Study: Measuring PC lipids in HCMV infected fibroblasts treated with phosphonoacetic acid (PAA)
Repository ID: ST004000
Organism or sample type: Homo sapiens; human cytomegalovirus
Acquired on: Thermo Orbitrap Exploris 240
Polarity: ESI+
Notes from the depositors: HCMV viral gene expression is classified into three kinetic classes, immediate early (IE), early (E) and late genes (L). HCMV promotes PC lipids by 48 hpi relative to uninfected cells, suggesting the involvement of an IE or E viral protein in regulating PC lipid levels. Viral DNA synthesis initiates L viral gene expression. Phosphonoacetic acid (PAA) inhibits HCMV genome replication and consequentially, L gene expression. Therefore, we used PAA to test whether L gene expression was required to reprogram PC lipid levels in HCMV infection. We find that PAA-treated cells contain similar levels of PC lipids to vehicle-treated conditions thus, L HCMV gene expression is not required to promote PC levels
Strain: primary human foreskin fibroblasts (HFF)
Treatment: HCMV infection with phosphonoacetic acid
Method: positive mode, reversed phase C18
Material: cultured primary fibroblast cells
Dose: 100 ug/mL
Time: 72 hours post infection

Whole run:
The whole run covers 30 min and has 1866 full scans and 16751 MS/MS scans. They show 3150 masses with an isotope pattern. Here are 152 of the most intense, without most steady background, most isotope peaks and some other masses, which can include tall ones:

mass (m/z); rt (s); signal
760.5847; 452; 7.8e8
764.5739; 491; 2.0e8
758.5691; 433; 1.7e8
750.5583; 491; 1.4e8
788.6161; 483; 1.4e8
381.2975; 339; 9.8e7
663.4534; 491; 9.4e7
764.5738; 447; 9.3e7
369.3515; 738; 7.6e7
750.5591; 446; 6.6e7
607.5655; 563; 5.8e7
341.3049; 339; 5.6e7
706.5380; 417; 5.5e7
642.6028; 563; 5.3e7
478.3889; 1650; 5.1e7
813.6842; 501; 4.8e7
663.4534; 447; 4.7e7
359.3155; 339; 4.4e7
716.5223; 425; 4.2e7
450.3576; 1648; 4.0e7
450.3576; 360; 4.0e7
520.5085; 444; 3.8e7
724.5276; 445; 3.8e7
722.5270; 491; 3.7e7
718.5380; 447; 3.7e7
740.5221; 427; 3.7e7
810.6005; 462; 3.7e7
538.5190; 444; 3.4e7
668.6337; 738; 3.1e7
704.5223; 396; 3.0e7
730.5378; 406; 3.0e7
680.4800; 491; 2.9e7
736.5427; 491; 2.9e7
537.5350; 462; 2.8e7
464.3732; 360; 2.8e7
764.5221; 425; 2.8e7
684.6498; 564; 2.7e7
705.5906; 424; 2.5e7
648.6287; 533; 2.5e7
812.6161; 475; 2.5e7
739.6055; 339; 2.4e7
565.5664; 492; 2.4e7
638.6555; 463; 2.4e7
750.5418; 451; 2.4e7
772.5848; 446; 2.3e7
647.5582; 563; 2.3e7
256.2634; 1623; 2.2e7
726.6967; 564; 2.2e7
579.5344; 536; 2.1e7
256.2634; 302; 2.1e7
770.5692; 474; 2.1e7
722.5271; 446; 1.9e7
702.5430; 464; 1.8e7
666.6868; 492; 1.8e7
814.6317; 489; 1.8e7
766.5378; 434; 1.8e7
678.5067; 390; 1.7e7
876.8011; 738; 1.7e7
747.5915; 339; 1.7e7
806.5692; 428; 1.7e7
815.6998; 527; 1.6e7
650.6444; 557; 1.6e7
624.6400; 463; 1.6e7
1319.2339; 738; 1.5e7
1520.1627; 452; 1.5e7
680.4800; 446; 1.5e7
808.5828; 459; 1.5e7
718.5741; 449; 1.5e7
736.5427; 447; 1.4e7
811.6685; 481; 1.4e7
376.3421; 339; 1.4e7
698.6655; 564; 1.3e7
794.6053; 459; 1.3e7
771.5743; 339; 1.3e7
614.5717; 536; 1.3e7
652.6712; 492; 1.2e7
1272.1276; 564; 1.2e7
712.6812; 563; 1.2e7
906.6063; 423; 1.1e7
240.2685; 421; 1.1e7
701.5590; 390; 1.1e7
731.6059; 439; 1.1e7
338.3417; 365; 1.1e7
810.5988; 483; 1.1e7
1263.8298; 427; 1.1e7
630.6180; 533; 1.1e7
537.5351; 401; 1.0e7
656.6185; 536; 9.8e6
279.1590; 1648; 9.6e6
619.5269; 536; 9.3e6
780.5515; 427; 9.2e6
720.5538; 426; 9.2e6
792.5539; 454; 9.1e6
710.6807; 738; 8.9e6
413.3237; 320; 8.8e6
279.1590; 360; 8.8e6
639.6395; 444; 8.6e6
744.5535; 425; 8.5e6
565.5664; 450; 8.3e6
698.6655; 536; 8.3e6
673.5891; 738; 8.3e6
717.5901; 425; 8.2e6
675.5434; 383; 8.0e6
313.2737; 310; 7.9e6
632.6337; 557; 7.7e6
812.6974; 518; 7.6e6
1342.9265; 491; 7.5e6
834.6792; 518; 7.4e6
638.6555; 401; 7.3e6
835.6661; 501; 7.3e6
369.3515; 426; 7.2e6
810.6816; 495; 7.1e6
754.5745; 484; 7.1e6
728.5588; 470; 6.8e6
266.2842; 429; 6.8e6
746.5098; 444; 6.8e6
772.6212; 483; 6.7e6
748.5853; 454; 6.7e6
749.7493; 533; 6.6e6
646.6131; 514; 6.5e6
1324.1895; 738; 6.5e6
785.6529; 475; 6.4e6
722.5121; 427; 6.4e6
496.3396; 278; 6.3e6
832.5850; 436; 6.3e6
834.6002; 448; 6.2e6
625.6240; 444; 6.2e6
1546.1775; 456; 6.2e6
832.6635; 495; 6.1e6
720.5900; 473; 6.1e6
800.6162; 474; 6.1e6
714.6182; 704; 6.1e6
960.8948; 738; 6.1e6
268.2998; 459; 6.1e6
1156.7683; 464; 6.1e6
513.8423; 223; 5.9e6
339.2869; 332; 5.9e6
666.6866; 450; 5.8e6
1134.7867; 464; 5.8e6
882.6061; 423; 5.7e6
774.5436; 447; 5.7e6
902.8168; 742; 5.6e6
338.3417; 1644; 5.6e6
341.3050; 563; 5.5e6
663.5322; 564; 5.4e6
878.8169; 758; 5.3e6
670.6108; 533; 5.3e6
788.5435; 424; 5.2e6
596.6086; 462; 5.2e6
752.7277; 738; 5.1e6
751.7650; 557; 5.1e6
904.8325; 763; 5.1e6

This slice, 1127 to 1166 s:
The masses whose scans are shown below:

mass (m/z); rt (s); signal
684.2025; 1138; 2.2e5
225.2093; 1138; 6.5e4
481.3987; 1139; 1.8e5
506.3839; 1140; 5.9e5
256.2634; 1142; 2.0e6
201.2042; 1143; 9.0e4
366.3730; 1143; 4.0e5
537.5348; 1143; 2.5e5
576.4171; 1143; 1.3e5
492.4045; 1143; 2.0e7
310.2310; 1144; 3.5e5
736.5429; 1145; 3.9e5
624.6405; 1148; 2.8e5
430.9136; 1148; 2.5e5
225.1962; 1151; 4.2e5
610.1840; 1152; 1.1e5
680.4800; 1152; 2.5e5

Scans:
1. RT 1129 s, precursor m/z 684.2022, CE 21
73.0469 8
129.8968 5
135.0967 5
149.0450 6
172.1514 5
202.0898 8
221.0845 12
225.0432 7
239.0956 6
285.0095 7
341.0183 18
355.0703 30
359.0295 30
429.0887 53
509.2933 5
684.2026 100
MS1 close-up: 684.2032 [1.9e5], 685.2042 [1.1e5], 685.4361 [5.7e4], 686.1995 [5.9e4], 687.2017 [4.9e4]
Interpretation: Likely siloxane background ion.

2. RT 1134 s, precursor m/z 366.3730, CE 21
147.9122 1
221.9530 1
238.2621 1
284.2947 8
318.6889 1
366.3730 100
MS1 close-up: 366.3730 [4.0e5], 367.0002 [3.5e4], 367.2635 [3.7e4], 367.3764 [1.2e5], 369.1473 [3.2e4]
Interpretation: Best ion formula, uncertain: C24H48NO+.
Assigned peaks: 284.2947: C18H38NO+ (C6H10 lost); 366.3730: C24H48NO+ (precursor)

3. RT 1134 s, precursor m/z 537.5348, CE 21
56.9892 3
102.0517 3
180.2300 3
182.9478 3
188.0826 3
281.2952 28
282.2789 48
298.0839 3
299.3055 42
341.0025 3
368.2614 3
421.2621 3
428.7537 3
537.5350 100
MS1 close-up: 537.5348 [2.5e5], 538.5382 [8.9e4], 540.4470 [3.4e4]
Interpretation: Likely N-[2-(hexadecanoylamino)ethyl]hexadecanamide, CCCCCCCCCCCCCCCC(=O)NCCNC(=O)CCCCCCCCCCCCCCC or a close isomer (C34H68N2O2, [M+H]+). Likely class: Fatty Acyls.
Assigned peaks: 281.2952: C18H37N2+; 282.2789: C18H36NO+; 299.3055: C18H39N2O+; 537.5350: C34H69N2O2+ (precursor)

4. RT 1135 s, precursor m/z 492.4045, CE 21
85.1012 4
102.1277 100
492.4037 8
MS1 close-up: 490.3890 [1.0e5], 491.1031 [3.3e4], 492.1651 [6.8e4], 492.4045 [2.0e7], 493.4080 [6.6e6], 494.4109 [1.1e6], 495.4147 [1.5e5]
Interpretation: [M+H]+ of C30H53NO4; best candidate, uncertain: CCCCCCNC(=O)CCC(C)C1CCC2C3C(O)CC4CC(O)CCC4(C)C3CC(O)C12C.
Assigned peaks: 102.1277: C6H16N+; 492.4037: C30H54NO4+ (precursor)
Structure candidates for C30H53NO4 [M+H]+, most likely first: CCCCCCNC(=O)CCC(C)C1CCC2C3C(O)CC4CC(O)CCC4(C)C3CC(O)C12C, p=51%; CCCCCCNC(=O)CCC(C)C1CCC2C3C(O)C(O)C4CC(O)CCC4(C)C3CCC12C (in silico), p=4%; other, p=45%

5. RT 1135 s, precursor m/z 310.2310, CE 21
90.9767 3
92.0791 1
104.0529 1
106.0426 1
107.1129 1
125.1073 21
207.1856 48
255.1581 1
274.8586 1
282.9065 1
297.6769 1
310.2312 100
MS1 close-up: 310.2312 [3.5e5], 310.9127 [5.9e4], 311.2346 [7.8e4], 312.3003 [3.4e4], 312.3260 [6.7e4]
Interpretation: Best ion formula, uncertain: C17H32N3S+.
Assigned peaks: 125.1073: C7H13N2+; 207.1856: C13H23N2+; 310.2312: C17H32N3S+ (precursor)
Structure candidates for C17H31N3S [M+H]+, most likely first: N,N'-dicyclohexylthiomorpholine-4-carboximidamide, C1CCC(N=C(NC2CCCCC2)N2CCSCC2)CC1, p=46%; other, p=54%

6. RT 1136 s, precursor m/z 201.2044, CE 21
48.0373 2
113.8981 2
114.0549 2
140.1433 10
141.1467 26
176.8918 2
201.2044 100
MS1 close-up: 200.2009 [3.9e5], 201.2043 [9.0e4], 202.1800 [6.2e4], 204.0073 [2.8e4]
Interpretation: The ion is C12H26NO+. The selected precursor is its M+1 isotope peak.

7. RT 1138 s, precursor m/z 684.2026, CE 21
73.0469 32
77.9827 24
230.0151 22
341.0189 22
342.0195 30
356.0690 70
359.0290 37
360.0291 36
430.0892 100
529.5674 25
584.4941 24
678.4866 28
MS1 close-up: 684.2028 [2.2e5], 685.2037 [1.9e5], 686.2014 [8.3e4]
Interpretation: Likely siloxane background ion. A better scan would help confirm this.

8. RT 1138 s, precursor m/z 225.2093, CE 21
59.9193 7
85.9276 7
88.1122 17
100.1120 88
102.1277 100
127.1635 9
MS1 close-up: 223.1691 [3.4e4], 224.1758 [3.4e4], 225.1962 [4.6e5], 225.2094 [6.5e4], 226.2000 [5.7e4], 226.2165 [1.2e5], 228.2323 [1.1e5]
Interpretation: Not annotated. The spectrum may be mixed.

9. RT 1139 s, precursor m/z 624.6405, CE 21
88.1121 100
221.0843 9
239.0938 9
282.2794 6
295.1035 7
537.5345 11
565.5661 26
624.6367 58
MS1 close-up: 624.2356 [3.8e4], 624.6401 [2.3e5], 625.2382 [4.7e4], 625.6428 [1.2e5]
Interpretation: Ranked ion formulas (unconfirmed): C39H82N3O2+ 0.44. Neutral losses: C3H9N to 565.5661.

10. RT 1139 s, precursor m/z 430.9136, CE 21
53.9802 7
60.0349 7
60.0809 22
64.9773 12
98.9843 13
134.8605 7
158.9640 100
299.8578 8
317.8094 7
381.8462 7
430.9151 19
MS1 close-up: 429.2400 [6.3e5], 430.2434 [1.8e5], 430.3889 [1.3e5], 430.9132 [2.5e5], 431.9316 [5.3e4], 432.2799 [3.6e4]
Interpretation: Likely salt cluster ion. The spectrum may be mixed.

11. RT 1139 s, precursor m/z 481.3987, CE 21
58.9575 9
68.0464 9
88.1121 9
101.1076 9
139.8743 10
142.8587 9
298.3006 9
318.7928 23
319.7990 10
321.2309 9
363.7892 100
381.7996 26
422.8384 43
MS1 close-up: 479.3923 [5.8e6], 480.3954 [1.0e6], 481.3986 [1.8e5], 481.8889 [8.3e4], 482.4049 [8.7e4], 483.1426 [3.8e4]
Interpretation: Best ion formula, uncertain: C28H53N2O4+. This ion alone may not settle the call. Much of the strong signal is not assigned to this ion.

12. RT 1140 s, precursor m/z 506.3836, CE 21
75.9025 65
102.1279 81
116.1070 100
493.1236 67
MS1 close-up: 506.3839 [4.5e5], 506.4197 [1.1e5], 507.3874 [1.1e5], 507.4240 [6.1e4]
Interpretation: Best ion formula, uncertain: C30H52NO5+. A better scan would help confirm this.

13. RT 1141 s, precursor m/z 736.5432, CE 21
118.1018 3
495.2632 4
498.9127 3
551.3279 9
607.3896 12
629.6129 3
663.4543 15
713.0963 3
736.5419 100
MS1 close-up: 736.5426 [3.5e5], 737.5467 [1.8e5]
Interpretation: Ranked ion formulas (unconfirmed): C46H75NO4P+ 0.20.

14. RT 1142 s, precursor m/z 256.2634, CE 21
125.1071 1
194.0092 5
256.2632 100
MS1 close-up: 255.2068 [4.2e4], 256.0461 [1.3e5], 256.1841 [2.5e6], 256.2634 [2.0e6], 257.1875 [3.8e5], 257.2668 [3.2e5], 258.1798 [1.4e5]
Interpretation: The ion is C16H34NO+. May be an in-source fragment. The spectrum may be mixed.

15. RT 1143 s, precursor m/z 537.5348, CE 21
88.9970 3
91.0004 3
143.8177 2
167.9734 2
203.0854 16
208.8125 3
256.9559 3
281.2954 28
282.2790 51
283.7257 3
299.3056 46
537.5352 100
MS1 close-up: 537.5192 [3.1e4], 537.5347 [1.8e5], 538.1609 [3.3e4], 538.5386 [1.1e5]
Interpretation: Likely N-[2-(hexadecanoylamino)ethyl]hexadecanamide, CCCCCCCCCCCCCCCC(=O)NCCNC(=O)CCCCCCCCCCCCCCC or a close isomer (C34H68N2O2, [M+H]+).
Assigned peaks: 281.2954: C18H37N2+; 282.2790: C18H36NO+; 299.3056: C18H39N2O+; 537.5352: C34H69N2O2+ (precursor)

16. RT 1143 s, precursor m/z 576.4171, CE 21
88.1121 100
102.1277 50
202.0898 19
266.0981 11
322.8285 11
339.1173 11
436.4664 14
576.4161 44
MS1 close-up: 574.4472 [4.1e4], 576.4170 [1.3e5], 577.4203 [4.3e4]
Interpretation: No confident match or formula.

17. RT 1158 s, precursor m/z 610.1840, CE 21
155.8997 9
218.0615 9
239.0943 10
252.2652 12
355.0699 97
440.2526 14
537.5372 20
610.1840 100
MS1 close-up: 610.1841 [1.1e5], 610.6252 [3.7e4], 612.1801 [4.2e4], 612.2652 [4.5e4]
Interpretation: Likely siloxane background ion. A better scan would help confirm this.

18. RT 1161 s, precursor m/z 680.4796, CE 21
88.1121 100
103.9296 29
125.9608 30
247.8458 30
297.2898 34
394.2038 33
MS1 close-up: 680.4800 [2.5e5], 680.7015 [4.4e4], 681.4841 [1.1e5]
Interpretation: The ion is C42H67NO4P+. This ion alone may not settle the call.

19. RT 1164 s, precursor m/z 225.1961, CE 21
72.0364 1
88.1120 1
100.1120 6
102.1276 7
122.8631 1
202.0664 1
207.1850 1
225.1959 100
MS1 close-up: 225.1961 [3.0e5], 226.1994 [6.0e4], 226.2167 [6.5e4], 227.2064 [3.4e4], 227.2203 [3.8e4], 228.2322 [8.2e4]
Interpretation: [M+H]+ of C13H24N2O: Dicyclohexylurea, O=C(NC1CCCCC1)NC1CCCCC1. Likely class: Organic carbonic acids and derivatives.
Assigned peaks: 88.1120: C5H14N+; 100.1120: C6H14N+ (piece *NC1CCCCC1); 102.1276: C6H16N+; 207.1850: C13H23N2+ (H2O lost); 225.1959: C13H25N2O+ (precursor)
Structure candidates for C13H24N2O [M+H]+, most likely first: Dicyclohexylurea, O=C(NC1CCCCC1)NC1CCCCC1, p=91%; other, p=9%

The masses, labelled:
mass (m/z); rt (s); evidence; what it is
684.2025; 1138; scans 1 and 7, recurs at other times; probably a siloxane background ion (perhaps background, or a peak's tail)
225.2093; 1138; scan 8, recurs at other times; not assigned (perhaps background, or a peak's tail)
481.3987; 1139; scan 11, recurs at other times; tentatively C28H53N2O4+ (the spectrum may be mixed) (perhaps background, or a peak's tail)
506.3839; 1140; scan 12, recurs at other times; tentatively C30H52NO5+ (perhaps background, or a peak's tail)
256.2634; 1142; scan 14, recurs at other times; probably C16H34NO+ (the spectrum may be mixed) (perhaps background, or a peak's tail)
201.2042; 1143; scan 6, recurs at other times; perhaps an isotope peak of C12H26NO+ (perhaps background, or a peak's tail)
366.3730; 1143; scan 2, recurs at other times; tentatively C24H48NO+ (perhaps background, or a peak's tail)
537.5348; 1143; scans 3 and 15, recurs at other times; likely N-[2-(hexadecanoylamino)ethyl]hexadecanamide or an isomer, C34H68N2O2 [M+H]+, usually a lab contaminant (perhaps background, or a peak's tail)
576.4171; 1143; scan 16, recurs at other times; not assigned (perhaps background, or a peak's tail)
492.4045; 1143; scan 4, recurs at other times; tentatively CCCCCCNC(=O)CCC(C)C1CCC2C3C(O)CC4CC(O)CCC4(C)C3CC(O)C12C, C30H53NO4 [M+H]+ (perhaps background, or a peak's tail)
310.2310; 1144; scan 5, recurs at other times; tentatively C17H32N3S+ (perhaps background, or a peak's tail)
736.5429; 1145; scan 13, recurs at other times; not assigned (perhaps background, or a peak's tail)
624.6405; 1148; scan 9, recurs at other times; not assigned (perhaps background, or a peak's tail)
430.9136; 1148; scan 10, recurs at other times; probably a salt cluster ion (perhaps background, or a peak's tail)
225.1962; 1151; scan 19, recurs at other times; Dicyclohexylurea, C13H24N2O [M+H]+, usually a lab contaminant (perhaps background, or a peak's tail)
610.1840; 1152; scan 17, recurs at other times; probably a siloxane background ion (perhaps background, or a peak's tail)
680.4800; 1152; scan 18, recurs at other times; probably C42H67NO4P+ (perhaps background, or a peak's tail)